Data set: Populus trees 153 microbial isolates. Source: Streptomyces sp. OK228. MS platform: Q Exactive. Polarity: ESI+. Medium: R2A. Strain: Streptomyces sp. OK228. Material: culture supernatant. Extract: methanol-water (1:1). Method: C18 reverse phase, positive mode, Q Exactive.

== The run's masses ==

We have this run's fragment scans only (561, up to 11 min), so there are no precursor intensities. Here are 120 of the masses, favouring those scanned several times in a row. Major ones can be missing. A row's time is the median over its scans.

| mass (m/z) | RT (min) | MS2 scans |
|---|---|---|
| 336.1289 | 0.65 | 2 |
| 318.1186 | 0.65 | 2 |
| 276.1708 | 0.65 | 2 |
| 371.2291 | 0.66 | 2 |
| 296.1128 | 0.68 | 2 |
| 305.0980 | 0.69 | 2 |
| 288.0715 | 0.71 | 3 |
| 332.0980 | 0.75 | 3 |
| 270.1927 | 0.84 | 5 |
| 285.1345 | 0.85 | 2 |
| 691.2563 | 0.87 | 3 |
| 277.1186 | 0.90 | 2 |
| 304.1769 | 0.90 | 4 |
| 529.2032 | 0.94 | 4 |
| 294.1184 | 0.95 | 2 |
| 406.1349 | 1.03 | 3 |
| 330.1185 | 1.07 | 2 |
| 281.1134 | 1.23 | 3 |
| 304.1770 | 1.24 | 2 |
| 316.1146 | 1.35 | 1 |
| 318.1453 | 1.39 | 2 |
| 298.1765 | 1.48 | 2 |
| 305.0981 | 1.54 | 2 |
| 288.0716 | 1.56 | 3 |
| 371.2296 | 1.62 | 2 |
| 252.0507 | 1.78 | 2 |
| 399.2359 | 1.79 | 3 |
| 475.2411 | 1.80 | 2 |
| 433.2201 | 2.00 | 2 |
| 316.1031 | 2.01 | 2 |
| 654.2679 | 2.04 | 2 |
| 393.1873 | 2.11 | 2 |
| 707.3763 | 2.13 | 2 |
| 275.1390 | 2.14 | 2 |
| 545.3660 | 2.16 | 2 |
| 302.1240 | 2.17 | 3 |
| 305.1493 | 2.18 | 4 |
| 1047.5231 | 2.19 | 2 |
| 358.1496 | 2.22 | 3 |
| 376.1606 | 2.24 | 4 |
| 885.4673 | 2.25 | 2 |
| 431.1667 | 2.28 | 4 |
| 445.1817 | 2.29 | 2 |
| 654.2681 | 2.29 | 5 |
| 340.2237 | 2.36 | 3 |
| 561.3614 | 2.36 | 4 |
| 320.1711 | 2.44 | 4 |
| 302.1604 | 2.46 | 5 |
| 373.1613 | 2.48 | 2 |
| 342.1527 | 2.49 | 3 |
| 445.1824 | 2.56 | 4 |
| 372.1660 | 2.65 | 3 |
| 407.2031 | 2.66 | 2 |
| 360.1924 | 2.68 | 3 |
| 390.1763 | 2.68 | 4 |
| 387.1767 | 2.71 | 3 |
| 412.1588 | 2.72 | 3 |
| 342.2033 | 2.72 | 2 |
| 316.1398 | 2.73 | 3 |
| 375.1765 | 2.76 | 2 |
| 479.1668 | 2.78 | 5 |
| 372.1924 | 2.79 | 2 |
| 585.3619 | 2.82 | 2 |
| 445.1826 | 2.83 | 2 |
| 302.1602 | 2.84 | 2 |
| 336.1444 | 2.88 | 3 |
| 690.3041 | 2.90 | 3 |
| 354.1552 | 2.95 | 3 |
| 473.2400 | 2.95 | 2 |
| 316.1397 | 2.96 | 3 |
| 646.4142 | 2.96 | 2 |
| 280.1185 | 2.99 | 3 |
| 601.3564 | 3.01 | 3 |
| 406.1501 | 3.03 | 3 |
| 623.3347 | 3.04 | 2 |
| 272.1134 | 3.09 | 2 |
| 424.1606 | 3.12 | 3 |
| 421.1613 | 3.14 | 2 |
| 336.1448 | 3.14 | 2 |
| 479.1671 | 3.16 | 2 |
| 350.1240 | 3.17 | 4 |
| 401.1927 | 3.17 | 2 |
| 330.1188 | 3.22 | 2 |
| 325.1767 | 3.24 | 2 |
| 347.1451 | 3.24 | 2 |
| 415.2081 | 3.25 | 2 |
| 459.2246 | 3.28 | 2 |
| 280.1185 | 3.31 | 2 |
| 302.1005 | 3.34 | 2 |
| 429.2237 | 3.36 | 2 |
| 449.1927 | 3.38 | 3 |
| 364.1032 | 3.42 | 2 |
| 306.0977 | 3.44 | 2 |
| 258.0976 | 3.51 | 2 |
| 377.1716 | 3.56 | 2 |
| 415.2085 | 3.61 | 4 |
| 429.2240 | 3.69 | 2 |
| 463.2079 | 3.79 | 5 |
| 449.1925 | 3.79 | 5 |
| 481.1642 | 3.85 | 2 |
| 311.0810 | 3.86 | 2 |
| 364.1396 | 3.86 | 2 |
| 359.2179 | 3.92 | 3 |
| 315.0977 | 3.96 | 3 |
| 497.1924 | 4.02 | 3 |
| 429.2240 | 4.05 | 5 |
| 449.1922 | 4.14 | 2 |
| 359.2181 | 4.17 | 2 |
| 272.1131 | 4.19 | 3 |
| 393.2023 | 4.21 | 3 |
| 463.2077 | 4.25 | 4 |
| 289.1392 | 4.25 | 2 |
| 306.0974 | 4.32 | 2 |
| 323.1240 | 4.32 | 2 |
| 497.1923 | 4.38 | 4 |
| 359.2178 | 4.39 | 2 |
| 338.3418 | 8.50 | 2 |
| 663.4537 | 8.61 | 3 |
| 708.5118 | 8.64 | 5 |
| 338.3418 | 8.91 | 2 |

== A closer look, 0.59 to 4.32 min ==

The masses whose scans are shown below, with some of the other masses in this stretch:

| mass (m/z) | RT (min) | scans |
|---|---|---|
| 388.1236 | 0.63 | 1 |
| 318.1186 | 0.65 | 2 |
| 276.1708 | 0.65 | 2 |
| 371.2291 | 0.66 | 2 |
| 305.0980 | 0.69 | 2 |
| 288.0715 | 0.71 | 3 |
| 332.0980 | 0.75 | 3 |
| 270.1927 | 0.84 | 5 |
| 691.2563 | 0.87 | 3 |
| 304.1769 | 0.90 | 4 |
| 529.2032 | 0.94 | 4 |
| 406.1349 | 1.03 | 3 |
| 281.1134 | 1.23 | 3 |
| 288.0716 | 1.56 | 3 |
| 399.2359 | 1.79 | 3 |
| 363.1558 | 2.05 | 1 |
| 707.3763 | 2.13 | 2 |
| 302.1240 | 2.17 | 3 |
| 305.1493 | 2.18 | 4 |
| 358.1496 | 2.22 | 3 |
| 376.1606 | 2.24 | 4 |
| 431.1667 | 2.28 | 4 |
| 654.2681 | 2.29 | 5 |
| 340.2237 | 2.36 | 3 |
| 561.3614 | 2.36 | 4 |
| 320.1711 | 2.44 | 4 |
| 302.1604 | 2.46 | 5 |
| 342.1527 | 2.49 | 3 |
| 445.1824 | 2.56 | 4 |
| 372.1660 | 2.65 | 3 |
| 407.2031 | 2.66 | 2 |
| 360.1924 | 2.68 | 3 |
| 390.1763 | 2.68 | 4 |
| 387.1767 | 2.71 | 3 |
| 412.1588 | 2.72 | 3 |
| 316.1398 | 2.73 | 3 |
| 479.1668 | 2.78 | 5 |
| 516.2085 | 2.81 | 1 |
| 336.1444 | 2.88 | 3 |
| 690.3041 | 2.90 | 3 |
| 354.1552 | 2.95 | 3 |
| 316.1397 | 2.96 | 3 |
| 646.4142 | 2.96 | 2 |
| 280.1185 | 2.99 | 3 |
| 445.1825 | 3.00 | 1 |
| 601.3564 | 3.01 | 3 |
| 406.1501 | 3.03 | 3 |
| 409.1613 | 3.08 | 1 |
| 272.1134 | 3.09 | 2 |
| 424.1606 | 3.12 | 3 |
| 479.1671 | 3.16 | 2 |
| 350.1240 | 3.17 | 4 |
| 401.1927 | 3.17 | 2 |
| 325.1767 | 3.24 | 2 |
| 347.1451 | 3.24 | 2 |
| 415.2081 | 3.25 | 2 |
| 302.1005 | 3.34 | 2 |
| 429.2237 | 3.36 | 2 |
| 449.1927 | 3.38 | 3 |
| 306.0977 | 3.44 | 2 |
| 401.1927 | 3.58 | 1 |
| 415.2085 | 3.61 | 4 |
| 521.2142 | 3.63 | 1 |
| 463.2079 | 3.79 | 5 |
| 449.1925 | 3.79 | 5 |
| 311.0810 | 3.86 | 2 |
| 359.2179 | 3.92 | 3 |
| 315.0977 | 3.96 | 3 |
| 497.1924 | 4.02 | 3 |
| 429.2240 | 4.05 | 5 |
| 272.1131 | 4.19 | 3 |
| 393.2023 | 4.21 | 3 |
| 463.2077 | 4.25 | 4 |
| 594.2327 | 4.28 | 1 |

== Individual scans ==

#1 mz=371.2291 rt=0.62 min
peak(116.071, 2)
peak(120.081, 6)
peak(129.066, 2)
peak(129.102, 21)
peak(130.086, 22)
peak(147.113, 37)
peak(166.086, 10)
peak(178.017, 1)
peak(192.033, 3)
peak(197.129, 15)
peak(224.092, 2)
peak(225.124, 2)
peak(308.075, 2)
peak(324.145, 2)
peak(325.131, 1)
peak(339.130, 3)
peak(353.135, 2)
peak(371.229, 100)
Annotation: C17H31N4O5+; most likely C17H30N4O5 as [M+H]+. No structure assigned.
Peak formulas, by exact mass: 371.229 C17H31N4O5+ precursor; 225.124 C11H17N2O3+; 224.092 C11H14NO4+; 197.129 C10H17N2O2+; 166.086 C9H12NO2+; 147.113 C6H15N2O2+; 130.086 C6H12NO2+; 129.102 C6H13N2O+; 129.066 C5H9N2O2+; 120.081 C8H10N+; 116.071 C5H10NO2+
Structure candidates for C17H30N4O5 [M+H]+, most likely first: 0.24 Pyroglutamylisoleucyllysine, CCC(C)C(NC(=O)C1CCC(=O)N1)C(=O)NC(CCCCN)C(=O)O; 0.18 PyroGlu-Leu-Lys, CC(C)CC(NC(=O)C1CCC(=O)N1)C(=O)NC(CCCCN)C(=O)O; 0.58 other

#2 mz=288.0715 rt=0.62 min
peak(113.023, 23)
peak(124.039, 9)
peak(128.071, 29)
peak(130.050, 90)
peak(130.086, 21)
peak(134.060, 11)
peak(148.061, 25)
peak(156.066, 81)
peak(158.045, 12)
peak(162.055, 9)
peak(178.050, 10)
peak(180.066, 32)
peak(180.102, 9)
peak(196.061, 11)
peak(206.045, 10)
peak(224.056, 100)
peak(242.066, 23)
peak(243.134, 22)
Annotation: The ion is C11H14NO8+. Class: Carboxylic acids and derivatives.
Peak formulas, by exact mass: 242.066 C10H12NO6+; 224.056 C10H10NO5+; 206.045 C10H8NO4+; 196.061 C9H10NO4+; 180.066 C9H10NO3+; 178.050 C9H8NO3+; 162.055 C9H8NO2+; 158.045 C6H8NO4+; 156.066 C7H10NO3+; 148.061 C5H10NO4+; 134.060 C8H8NO+; 130.050 C5H8NO3+; 128.071 C6H10NO2+; 124.039 C6H6NO2+; 113.023 C5H5O3+

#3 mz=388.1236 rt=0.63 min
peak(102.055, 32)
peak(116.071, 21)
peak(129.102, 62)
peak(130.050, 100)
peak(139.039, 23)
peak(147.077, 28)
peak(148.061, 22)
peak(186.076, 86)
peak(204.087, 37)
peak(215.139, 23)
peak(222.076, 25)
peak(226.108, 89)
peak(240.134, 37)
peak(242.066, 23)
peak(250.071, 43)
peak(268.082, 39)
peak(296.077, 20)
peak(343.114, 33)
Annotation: The ion is C16H22NO10+. Another ion of the same compound would help confirm this.
Peak formulas, by exact mass: 296.077 C13H14NO7+; 268.082 C12H14NO6+; 250.071 C12H12NO5+; 242.066 C10H12NO6+; 226.108 C11H16NO4+; 222.076 C11H12NO4+; 204.087 C8H14NO5+; 186.076 C8H12NO4+; 148.061 C5H10NO4+; 139.039 C7H7O3+; 130.050 C5H8NO3+; 116.071 C5H10NO2+; 102.055 C4H8NO2+

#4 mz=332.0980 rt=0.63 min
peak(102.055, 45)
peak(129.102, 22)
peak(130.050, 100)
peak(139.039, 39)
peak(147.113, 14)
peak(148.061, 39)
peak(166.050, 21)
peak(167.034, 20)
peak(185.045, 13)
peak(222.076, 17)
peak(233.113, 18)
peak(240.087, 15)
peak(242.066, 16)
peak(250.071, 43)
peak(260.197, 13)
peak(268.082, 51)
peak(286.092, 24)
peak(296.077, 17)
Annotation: The ion is C13H18NO9+. Class: Carboxylic acids and derivatives.
Peak formulas, by exact mass: 296.077 C13H14NO7+; 286.092 C12H16NO7+; 268.082 C12H14NO6+; 250.071 C12H12NO5+; 242.066 C10H12NO6+; 240.087 C11H14NO5+; 222.076 C11H12NO4+; 185.045 C8H9O5+; 167.034 C8H7O4+; 166.050 C8H8NO3+; 148.061 C5H10NO4+; 139.039 C7H7O3+; 130.050 C5H8NO3+; 102.055 C4H8NO2+

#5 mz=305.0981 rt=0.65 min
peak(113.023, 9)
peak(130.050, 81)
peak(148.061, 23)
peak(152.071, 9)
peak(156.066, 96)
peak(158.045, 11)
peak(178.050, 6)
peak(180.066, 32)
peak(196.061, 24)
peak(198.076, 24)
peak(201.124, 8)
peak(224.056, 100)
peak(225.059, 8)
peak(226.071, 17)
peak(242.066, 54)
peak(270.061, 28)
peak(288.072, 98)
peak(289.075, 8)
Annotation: C11H17N2O8+; most likely C11H13NO8 as [M+NH4]+. No structure assigned. Class: Carboxylic acids and derivatives.
Peak formulas, by exact mass: 288.072 C11H14NO8+; 270.061 C11H12NO7+; 242.066 C10H12NO6+; 226.071 C10H12NO5+; 224.056 C10H10NO5+; 198.076 C9H12NO4+; 196.061 C9H10NO4+; 180.066 C9H10NO3+; 178.050 C9H8NO3+; 158.045 C6H8NO4+; 156.066 C7H10NO3+; 152.071 C8H10NO2+; 148.061 C5H10NO4+; 130.050 C5H8NO3+; 113.023 C5H5O3+

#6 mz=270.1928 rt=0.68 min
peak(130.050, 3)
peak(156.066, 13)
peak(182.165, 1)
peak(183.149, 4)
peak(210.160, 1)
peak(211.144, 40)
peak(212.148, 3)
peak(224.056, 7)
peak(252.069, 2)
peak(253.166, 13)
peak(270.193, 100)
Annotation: C12H24N5O2+; most likely C12H23N5O2 as [M+H]+. No structure assigned. Class: Carboxylic acids and derivatives.
Peak formulas, by exact mass: 270.193 C12H24N5O2+ precursor; 253.166 C12H21N4O2+; 211.144 C11H19N2O2+; 183.149 C10H19N2O+
Structure candidates for C12H23N5O2 [M+H]+, most likely first: 0.43 cyclo(L-Leu-Arg), CC(C)CC1NC(=O)C(CCCNC(=N)N)NC1=O; 0.04 CCC(C)C1NC(=O)C(CCCNC(=N)N)NC1=O (in silico); 0.53 other

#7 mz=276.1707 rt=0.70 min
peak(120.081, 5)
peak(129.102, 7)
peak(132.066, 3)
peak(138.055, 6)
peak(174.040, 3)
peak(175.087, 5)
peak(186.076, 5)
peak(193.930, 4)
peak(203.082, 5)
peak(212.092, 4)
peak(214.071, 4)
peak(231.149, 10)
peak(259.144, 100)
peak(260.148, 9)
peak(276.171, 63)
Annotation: The ion is C15H22N3O2+. Class: Carboxylic acids and derivatives.
Peak formulas, by exact mass: 276.171 C15H22N3O2+ precursor; 259.144 C15H19N2O2+; 231.149 C14H19N2O+; 203.082 C11H11N2O2+; 175.087 C10H11N2O+; 138.055 C7H8NO2+; 129.102 C6H13N2O+; 120.081 C8H10N+
Structure candidates for C15H21N3O2 [M+H]+, most likely first: 0.39 3-(4-aminobutyl)-6-benzylpiperazine-2,5-dione, NCCCCC1NC(=O)C(Cc2ccccc2)NC1=O; 0.61 other

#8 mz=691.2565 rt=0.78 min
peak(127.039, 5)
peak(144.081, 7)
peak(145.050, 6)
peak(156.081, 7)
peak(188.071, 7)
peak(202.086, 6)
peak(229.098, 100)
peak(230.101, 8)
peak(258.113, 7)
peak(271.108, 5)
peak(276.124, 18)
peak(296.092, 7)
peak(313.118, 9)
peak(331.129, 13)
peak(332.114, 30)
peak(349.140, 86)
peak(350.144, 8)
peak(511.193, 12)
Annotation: C29H43N2O17+; most likely C29H42N2O17 as [M+H]+. No structure assigned.
Peak formulas, by exact mass: 511.193 C23H31N2O11+; 349.140 C17H21N2O6+; 332.114 C17H18NO6+; 331.129 C17H19N2O5+; 313.118 C17H17N2O4+; 296.092 C17H14NO4+; 276.124 C15H18NO4+; 271.108 C15H15N2O3+; 258.113 C15H16NO3+; 229.098 C13H13N2O2+; 202.086 C12H12NO2+; 188.071 C11H10NO2+; 156.081 C11H10N+; 145.050 C6H9O4+; 144.081 C10H10N+; 127.039 C6H7O3+

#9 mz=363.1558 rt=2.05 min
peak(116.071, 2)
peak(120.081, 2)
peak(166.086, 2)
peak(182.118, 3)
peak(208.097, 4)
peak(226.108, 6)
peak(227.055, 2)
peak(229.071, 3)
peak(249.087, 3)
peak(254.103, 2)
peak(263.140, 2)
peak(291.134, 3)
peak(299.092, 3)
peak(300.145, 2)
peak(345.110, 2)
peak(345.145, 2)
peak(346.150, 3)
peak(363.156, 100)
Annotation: Tentative composition C18H23N2O6+. A better scan would help confirm this.
Peak formulas, by exact mass: 363.156 C18H23N2O6+ precursor; 345.145 C18H21N2O5+; 299.092 C17H15O5+; 291.134 C15H19N2O4+; 263.140 C14H19N2O3+; 254.103 C12H16NO5+; 249.087 C12H13N2O4+; 229.071 C10H13O6+; 227.055 C10H11O6+; 226.108 C11H16NO4+; 208.097 C11H14NO3+; 182.118 C10H16NO2+; 166.086 C9H12NO2+; 120.081 C8H10N+; 116.071 C5H10NO2+

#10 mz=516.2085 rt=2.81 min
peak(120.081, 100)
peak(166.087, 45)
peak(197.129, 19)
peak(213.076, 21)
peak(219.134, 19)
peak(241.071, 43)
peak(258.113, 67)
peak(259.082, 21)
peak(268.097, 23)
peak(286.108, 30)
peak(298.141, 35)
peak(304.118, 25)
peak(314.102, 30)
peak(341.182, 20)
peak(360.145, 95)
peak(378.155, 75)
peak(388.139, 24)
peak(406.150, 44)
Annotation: C23H34NO12+; most likely C23H33NO12 as [M+H]+. No structure assigned. Class: Carboxylic acids and derivatives.
Peak formulas, by exact mass: 406.150 C20H24NO8+; 388.139 C20H22NO7+; 378.155 C19H24NO7+; 341.182 C17H27NO6+•; 304.118 C16H18NO5+; 298.141 C15H22O6+•; 268.097 C16H14NO3+; 259.082 C11H15O7+; 258.113 C15H16NO3+; 241.071 C11H13O6+; 213.076 C10H13O5+; 166.087 C9H12NO2+; 120.081 C8H10N+

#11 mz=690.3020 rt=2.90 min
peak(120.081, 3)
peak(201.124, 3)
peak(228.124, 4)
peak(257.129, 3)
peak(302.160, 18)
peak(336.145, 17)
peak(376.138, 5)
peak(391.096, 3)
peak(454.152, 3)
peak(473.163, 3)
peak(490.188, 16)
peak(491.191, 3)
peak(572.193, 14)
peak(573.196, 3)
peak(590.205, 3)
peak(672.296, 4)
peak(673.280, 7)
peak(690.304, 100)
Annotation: By mass alone: 120.081 C8H10N+. No formula scored well. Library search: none.

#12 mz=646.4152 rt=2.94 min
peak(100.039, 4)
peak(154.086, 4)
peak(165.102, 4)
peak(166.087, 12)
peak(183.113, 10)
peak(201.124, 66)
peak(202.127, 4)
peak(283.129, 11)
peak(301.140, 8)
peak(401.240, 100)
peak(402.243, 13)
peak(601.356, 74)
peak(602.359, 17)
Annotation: C29H56N7O9+; most likely C29H55N7O9 as [M+H]+. No structure assigned.
Peak formulas, by exact mass: 601.356 C27H49N6O9+; 401.240 C18H33N4O6+; 283.129 C13H19N2O5+; 201.124 C9H17N2O3+; 183.113 C9H15N2O2+; 166.087 C9H12NO2+; 165.102 C9H13N2O+; 154.086 C8H12NO2+

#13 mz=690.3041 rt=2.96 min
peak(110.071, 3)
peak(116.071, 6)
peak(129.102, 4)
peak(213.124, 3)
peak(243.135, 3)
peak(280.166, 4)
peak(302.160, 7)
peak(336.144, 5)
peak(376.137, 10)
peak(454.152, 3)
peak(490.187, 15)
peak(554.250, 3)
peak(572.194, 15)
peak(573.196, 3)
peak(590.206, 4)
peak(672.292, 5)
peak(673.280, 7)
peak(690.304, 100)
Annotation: Ranked ion formulas (unconfirmed): C33H43F3N7O4S+ 0.52. If right, neutral C33H42F3N7O4S, [M+H]+. If C33H43F3N7O4S+: peaks explained: 673.280 C33H40F3N6O4S+, 672.292 C33H41F3N7O3S+, 590.206 C28H31F3N5O4S+, 572.194 C28H29F3N5O3S+, 129.102 C6H13N2O+, 116.071 C5H10NO2+, 110.071 C5H8N3+. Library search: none.

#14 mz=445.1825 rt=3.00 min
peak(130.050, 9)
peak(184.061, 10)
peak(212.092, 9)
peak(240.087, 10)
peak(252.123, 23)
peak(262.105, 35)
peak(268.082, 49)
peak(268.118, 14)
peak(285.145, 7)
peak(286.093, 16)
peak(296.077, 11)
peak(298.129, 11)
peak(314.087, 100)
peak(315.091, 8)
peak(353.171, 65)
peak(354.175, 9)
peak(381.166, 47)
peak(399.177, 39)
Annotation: C19H29N2O10+; most likely C19H28N2O10 as [M+H]+. No structure assigned. Class: Carboxylic acids and derivatives. A better scan would help confirm this.
Peak formulas, by exact mass: 399.177 C18H27N2O8+; 381.166 C18H25N2O7+; 353.171 C17H25N2O6+; 314.087 C13H16NO8+; 298.129 C14H20NO6+; 296.077 C13H14NO7+; 286.093 C12H16NO7+; 285.145 C13H21N2O5+; 268.118 C13H18NO5+; 268.082 C12H14NO6+; 252.123 C13H18NO4+; 240.087 C11H14NO5+; 212.092 C10H14NO4+; 184.061 C8H10NO4+; 130.050 C5H8NO3+

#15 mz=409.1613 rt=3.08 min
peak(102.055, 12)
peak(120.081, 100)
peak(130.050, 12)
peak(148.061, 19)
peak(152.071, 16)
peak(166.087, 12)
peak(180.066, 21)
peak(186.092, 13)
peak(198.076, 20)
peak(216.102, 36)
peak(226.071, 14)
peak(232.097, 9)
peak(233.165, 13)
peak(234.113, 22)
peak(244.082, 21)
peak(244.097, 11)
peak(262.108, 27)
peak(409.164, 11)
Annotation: [M+H]+ of C19H24N2O8; a weak lead is O=C(O)CCCC(=O)NC(CCC(=O)O)C(=O)NC(Cc1ccccc1)C(=O)O or something close to it. Class: Carboxylic acids and derivatives.
Peak formulas, by exact mass: 409.164 C19H25N2O8+ precursor; 262.108 C14H16NO4+; 244.097 C14H14NO3+; 244.082 C10H14NO6+; 234.113 C13H16NO3+; 233.165 C14H21N2O+; 232.097 C13H14NO3+; 226.071 C10H12NO5+; 216.102 C13H14NO2+; 198.076 C9H12NO4+; 186.092 C12H12NO+; 180.066 C9H10NO3+; 166.087 C9H12NO2+; 152.071 C8H10NO2+; 148.061 C5H10NO4+; 130.050 C5H8NO3+; 120.081 C8H10N+; 102.055 C4H8NO2+
Structure candidates for C19H24N2O8 [M+H]+, most likely first: 0.33 O=C(O)CCCC(=O)NC(CCC(=O)O)C(=O)NC(Cc1ccccc1)C(=O)O; 0.67 other

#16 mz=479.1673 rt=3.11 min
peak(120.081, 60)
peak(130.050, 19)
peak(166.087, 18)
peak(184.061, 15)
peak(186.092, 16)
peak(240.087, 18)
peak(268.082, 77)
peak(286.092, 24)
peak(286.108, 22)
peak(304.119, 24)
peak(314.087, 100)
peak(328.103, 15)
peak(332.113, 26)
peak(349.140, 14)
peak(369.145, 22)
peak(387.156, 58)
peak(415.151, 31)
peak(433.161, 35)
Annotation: Precursor loses CH2O2 to 433.161, CH2O2 + H2O to 415.151. Ranked ion formulas (unconfirmed): C22H27N2O10+ 0.55; C23H31N2O5S2+ 0.38. If C22H27N2O10+: fragments: 433.161 C21H25N2O8+, 415.151 C21H23N2O7+, 387.156 C20H23N2O6+, 369.145 C20H21N2O5+, 349.140 C17H21N2O6+, 332.113 C17H18NO6+, 328.103 C14H18NO8+, 314.087 C13H16NO8+, 304.119 C16H18NO5+, 286.108 C16H16NO4+, 286.092 C12H16NO7+, 268.082 C12H14NO6+, 240.087 C11H14NO5+, 186.092 C12H12NO+, 184.061 C8H10NO4+, 166.087 C9H12NO2+, 130.050 C5H8NO3+, 120.081 C8H10N+. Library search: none.

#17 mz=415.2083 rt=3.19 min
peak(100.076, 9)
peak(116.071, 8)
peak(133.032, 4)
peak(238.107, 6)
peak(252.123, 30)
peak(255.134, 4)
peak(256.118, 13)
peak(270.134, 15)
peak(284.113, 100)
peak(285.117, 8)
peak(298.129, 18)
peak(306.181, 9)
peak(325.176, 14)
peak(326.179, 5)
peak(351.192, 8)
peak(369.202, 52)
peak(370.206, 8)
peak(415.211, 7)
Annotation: C19H31N2O8+; most likely C19H30N2O8 as [M+H]+. No structure assigned.
Peak formulas, by exact mass: 415.211 C19H31N2O8+ precursor; 369.202 C18H29N2O6+; 351.192 C18H27N2O5+; 325.176 C16H25N2O5+; 298.129 C14H20NO6+; 284.113 C13H18NO6+; 270.134 C13H20NO5+; 256.118 C12H18NO5+; 255.134 C12H19N2O4+; 252.123 C13H18NO4+; 238.107 C12H16NO4+; 116.071 C5H10NO2+; 100.076 C5H10NO+

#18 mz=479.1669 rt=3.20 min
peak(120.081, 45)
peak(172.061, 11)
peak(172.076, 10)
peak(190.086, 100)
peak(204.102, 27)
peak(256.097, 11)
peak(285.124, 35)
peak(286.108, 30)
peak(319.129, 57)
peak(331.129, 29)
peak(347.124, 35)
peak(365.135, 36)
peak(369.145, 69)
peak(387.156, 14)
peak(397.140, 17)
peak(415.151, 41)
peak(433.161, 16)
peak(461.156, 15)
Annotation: Precursor loses H2O to 461.156, CH2O2 to 433.161, CH2O2 + H2O to 415.151, C5H8O4 to 347.124. Ranked ion formulas (unconfirmed): C22H27N2O10+ 0.71; C23H31N2O5S2+ 0.09. If right, neutral C22H26N2O10, [M+H]+. If C22H27N2O10+: assigned product ions: 461.156 C22H25N2O9+, 433.161 C21H25N2O8+, 415.151 C21H23N2O7+, 397.140 C21H21N2O6+, 387.156 C20H23N2O6+, 369.145 C20H21N2O5+, 365.135 C17H21N2O7+, 347.124 C17H19N2O6+, 331.129 C17H19N2O5+, 319.129 C16H19N2O5+, 286.108 C16H16NO4+, 285.124 C16H17N2O3+, 256.097 C15H14NO3+, 204.102 C12H14NO2+, 190.086 C11H12NO2+, 172.076 C11H10NO+, 172.061 C7H10NO4+, 120.081 C8H10N+. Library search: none.

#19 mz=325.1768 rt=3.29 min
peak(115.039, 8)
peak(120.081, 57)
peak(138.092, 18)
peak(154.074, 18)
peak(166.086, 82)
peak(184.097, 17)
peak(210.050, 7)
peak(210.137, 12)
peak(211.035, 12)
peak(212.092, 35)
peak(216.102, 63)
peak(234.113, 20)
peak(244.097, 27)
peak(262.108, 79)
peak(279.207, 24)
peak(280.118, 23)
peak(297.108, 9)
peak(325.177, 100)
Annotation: Tentative composition C16H25N2O5+.
Peak formulas, by exact mass: 325.177 C16H25N2O5+ precursor; 280.118 C14H18NO5+; 262.108 C14H16NO4+; 244.097 C14H14NO3+; 234.113 C13H16NO3+; 216.102 C13H14NO2+; 212.092 C10H14NO4+; 211.035 C8H7N2O5+; 210.137 C11H18N2O2+•; 184.097 C9H14NO3+; 166.086 C9H12NO2+; 154.074 C7H10N2O2+•; 138.092 C8H12NO+; 120.081 C8H10N+; 115.039 C5H7O3+

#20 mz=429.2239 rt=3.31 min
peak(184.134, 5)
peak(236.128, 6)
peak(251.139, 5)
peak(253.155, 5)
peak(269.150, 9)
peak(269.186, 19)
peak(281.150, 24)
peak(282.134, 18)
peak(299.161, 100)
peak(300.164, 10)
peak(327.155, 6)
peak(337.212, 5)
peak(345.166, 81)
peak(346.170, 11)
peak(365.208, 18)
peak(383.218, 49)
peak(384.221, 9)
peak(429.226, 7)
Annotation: C20H33N2O8+; most likely C20H32N2O8 as [M+H]+. No structure assigned. Class: Carboxylic acids and derivatives.
Peak formulas, by exact mass: 429.226 C20H33N2O8+ precursor; 383.218 C19H31N2O6+; 365.208 C19H29N2O5+; 345.166 C15H25N2O7+; 337.212 C18H29N2O4+; 327.155 C15H23N2O6+; 299.161 C14H23N2O5+; 282.134 C14H20NO5+; 281.150 C14H21N2O4+; 269.186 C14H25N2O3+; 269.150 C13H21N2O4+; 253.155 C13H21N2O3+; 251.139 C13H19N2O3+; 236.128 C13H18NO3+; 184.134 C10H18NO2+

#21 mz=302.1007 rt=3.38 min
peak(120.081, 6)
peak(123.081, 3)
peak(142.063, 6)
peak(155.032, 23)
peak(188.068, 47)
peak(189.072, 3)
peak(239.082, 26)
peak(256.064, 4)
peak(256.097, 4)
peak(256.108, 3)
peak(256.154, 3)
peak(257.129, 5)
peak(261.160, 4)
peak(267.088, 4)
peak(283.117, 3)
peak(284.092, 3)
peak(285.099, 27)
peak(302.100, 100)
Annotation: C14H17NNaO5+; most likely C14H17NO5 as [M+Na]+. No structure assigned. Class: Carboxylic acids and derivatives. A better scan would help confirm this.
Peak formulas, by exact mass: 302.100 C14H17NNaO5+ precursor; 188.068 C9H11NNaO2+; 155.032 C5H8NaO4+; 142.063 C8H9NNa+; 123.081 C8H11O+; 120.081 C8H10N+

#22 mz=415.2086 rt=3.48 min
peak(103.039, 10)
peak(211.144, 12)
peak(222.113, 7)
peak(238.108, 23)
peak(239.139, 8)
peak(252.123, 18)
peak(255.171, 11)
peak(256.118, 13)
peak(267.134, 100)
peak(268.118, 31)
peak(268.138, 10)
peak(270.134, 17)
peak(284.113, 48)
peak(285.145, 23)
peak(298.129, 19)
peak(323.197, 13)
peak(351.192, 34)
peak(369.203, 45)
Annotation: C19H31N2O8+; most likely C19H30N2O8 as [M+H]+. No structure assigned.
Peak formulas, by exact mass: 369.203 C18H29N2O6+; 351.192 C18H27N2O5+; 323.197 C17H27N2O4+; 298.129 C14H20NO6+; 285.145 C13H21N2O5+; 284.113 C13H18NO6+; 270.134 C13H20NO5+; 268.118 C13H18NO5+; 267.134 C13H19N2O4+; 256.118 C12H18NO5+; 255.171 C13H23N2O3+; 252.123 C13H18NO4+; 239.139 C12H19N2O3+; 238.108 C12H16NO4+; 222.113 C12H16NO3+; 211.144 C11H19N2O2+; 103.039 C4H7O3+

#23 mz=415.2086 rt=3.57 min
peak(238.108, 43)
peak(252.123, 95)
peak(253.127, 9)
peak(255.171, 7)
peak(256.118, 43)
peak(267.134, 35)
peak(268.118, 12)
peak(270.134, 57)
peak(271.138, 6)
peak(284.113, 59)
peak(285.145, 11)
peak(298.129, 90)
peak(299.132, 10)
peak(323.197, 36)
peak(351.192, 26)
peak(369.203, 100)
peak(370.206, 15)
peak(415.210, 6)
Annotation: C19H31N2O8+; most likely C19H30N2O8 as [M+H]+. No structure assigned.
Peak formulas, by exact mass: 415.210 C19H31N2O8+ precursor; 369.203 C18H29N2O6+; 351.192 C18H27N2O5+; 323.197 C17H27N2O4+; 298.129 C14H20NO6+; 285.145 C13H21N2O5+; 284.113 C13H18NO6+; 270.134 C13H20NO5+; 268.118 C13H18NO5+; 267.134 C13H19N2O4+; 256.118 C12H18NO5+; 255.171 C13H23N2O3+; 252.123 C13H18NO4+; 238.108 C12H16NO4+

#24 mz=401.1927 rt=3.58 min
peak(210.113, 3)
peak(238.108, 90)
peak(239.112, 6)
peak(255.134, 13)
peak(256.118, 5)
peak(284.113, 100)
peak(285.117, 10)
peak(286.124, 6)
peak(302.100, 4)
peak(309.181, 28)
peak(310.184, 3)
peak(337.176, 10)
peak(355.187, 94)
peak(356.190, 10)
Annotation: Tentative composition C18H29N2O8+. A better scan would help confirm this.
Peak formulas, by exact mass: 355.187 C17H27N2O6+; 337.176 C17H25N2O5+; 309.181 C16H25N2O4+; 284.113 C13H18NO6+; 256.118 C12H18NO5+; 255.134 C12H19N2O4+; 238.108 C12H16NO4+

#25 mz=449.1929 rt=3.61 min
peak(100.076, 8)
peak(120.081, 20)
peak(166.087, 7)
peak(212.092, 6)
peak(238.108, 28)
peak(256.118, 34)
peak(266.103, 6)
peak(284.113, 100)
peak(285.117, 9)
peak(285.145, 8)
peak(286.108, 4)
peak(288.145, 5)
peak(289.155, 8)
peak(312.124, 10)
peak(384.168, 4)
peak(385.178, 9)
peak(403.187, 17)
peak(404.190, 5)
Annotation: C22H29N2O8+; most likely C22H28N2O8 as [M+H]+. No structure assigned. Class: Carboxylic acids and derivatives.
Peak formulas, by exact mass: 403.187 C21H27N2O6+; 312.124 C18H18NO4+; 289.155 C16H21N2O3+; 288.145 C13H22NO6+; 286.108 C16H16NO4+; 285.145 C13H21N2O5+; 284.113 C13H18NO6+; 266.103 C13H16NO5+; 256.118 C12H18NO5+; 238.108 C12H16NO4+; 212.092 C10H14NO4+; 166.087 C9H12NO2+; 120.081 C8H10N+; 100.076 C5H10NO+

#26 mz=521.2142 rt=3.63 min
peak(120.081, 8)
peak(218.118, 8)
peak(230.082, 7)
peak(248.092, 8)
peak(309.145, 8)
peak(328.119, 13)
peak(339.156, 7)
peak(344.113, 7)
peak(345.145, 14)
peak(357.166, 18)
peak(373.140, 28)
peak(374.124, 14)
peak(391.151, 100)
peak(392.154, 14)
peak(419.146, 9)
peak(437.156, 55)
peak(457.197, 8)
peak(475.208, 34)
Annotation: Precursor loses CH2O2 to 475.208. Ranked ion formulas (unconfirmed): C25H33N2O10+ 0.63; C26H37N2O5S2+ 0.31. If C25H33N2O10+: assigned product ions: 475.208 C24H31N2O8+, 457.197 C24H29N2O7+, 437.156 C20H25N2O9+, 419.146 C20H23N2O8+, 391.151 C19H23N2O7+, 374.124 C19H20NO7+, 373.140 C19H21N2O6+, 357.166 C16H25N2O7+, 345.145 C18H21N2O5+, 344.113 C18H18NO6+, 339.156 C16H23N2O6+, 328.119 C18H18NO5+, 309.145 C15H21N2O5+, 248.092 C13H14NO4+, 230.082 C13H12NO3+, 218.118 C13H16NO2+, 120.081 C8H10N+. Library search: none.

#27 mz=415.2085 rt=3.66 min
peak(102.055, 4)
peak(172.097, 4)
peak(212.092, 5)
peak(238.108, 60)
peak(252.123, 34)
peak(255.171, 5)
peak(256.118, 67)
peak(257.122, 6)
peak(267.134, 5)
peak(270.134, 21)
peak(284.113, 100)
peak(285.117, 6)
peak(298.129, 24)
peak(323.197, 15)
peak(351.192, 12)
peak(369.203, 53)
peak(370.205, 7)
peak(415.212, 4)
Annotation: C19H31N2O8+; most likely C19H30N2O8 as [M+H]+. No structure assigned.
Peak formulas, by exact mass: 415.212 C19H31N2O8+ precursor; 369.203 C18H29N2O6+; 351.192 C18H27N2O5+; 323.197 C17H27N2O4+; 298.129 C14H20NO6+; 284.113 C13H18NO6+; 270.134 C13H20NO5+; 267.134 C13H19N2O4+; 256.118 C12H18NO5+; 255.171 C13H23N2O3+; 252.123 C13H18NO4+; 238.108 C12H16NO4+; 212.092 C10H14NO4+; 172.097 C8H14NO3+; 102.055 C4H8NO2+

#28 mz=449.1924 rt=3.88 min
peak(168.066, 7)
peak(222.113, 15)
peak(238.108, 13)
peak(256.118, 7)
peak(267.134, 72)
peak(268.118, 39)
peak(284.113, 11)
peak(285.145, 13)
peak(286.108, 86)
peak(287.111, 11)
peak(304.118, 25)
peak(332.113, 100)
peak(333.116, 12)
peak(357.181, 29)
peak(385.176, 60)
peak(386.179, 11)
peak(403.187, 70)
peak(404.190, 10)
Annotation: C22H29N2O8+; most likely C22H28N2O8 as [M+H]+. No structure assigned. Class: Carboxylic acids and derivatives.
Peak formulas, by exact mass: 403.187 C21H27N2O6+; 385.176 C21H25N2O5+; 357.181 C20H25N2O4+; 332.113 C17H18NO6+; 304.118 C16H18NO5+; 286.108 C16H16NO4+; 285.145 C13H21N2O5+; 284.113 C13H18NO6+; 268.118 C13H18NO5+; 267.134 C13H19N2O4+; 256.118 C12H18NO5+; 238.108 C12H16NO4+; 222.113 C12H16NO3+; 168.066 C8H10NO3+

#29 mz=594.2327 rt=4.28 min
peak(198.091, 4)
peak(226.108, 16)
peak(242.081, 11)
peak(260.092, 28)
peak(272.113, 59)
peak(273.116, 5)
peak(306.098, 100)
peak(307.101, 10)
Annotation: No formula scored well. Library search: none.

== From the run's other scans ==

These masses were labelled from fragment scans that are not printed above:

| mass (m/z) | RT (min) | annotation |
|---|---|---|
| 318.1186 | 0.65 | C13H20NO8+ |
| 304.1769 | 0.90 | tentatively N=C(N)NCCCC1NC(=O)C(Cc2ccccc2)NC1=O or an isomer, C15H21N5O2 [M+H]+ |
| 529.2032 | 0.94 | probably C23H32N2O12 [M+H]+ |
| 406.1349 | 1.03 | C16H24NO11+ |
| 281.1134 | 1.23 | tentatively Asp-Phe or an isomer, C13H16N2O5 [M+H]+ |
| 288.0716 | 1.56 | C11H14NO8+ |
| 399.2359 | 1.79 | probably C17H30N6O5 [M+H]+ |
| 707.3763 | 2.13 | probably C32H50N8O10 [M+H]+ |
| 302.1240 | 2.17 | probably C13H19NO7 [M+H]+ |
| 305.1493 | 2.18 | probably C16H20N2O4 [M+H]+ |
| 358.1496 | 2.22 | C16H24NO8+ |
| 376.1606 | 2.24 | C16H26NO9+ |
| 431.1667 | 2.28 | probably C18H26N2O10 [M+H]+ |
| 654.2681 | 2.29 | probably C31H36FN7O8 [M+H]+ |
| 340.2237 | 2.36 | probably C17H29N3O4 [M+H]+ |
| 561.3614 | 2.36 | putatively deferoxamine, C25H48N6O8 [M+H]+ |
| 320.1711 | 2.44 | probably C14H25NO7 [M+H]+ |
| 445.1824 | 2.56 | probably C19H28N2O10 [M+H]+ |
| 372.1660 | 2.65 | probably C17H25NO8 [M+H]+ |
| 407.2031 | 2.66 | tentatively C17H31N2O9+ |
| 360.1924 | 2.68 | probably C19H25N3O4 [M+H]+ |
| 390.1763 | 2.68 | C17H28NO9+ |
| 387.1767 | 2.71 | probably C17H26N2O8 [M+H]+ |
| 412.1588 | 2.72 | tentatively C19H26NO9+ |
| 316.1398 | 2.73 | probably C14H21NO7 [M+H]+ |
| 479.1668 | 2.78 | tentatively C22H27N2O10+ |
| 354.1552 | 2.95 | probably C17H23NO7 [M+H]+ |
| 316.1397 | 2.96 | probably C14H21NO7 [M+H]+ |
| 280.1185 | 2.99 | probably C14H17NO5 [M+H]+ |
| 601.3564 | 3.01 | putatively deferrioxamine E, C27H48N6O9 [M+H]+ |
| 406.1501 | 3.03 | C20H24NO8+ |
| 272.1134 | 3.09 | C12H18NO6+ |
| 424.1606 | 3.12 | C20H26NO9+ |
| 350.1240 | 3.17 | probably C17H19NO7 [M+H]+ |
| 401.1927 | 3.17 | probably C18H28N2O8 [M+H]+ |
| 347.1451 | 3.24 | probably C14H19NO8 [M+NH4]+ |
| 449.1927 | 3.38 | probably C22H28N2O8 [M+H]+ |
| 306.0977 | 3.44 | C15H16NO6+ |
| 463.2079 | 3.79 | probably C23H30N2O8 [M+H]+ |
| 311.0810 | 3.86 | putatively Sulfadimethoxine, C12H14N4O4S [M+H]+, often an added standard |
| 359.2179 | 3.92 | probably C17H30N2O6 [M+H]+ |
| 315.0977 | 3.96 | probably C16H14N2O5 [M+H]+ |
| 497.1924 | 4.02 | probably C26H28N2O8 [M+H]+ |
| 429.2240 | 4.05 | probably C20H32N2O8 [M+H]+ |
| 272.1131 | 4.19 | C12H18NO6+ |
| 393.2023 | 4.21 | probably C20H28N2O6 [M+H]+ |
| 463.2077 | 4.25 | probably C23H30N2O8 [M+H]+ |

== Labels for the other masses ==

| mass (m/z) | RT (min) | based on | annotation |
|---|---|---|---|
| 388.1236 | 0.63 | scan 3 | probably C16H22NO10+ |
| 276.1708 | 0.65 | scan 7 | C15H22N3O2+ |
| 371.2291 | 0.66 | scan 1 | probably C17H30N4O5 [M+H]+ |
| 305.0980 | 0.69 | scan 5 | probably C11H13NO8 [M+NH4]+ |
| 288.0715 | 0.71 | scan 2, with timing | probably [M+H]+ of the molecule that gives 305.0980 (C11H13NO8) |
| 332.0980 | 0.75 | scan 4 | C13H18NO9+ |
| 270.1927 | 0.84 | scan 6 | probably C12H23N5O2 [M+H]+ |
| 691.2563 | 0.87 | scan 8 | probably C29H42N2O17 [M+H]+ |
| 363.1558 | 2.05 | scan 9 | tentatively C18H23N2O6+ |
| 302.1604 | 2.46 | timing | probably [M+H-H2O]+ of the molecule that gives 320.1711 (C14H25NO7) |
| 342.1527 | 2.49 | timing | probably [M+Na]+ of the molecule that gives 320.1711 (C14H25NO7) |
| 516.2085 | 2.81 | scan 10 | probably C23H33NO12 [M+H]+ |
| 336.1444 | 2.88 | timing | probably [M+H-H2O]+ of the molecule that gives 354.1552 (C17H23NO7) |
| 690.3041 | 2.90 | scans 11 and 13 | unassigned |
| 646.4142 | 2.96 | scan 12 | probably C29H55N7O9 [M+H]+ |
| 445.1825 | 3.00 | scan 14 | probably C19H28N2O10 [M+H]+ |
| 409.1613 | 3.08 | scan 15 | tentatively O=C(O)CCCC(=O)NC(CCC(=O)O)C(=O)NC(Cc1ccccc1)C(=O)O or an isomer, C19H24N2O8 [M+H]+ |
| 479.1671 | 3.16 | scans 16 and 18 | unassigned |
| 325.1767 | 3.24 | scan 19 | tentatively C16H25N2O5+ |
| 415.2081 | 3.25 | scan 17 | probably C19H30N2O8 [M+H]+ |
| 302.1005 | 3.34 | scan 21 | probably C14H17NO5 [M+Na]+ |
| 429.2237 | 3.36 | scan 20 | probably C20H32N2O8 [M+H]+ |
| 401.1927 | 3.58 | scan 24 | tentatively C18H29N2O8+ |
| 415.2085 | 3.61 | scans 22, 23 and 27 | probably C19H30N2O8 [M+H]+ |
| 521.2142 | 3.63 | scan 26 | unassigned |
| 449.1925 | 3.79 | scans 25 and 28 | probably C22H28N2O8 [M+H]+ |
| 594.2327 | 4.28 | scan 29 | unassigned |

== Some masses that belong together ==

- At 0.69 min, 2 masses probably come from one molecule, C11H13NO8: 305.0980 [M+NH4]+ and 288.0715 [M+H]+.
- At 2.44 min, 3 masses probably come from one molecule, C14H25NO7: 320.1711 [M+H]+, 342.1527 [M+Na]+ and 302.1604 [M+H-H2O]+.
- At 2.95 min, 2 masses probably come from one molecule, C17H23NO7: 354.1552 [M+H]+ and 336.1444 [M+H-H2O]+.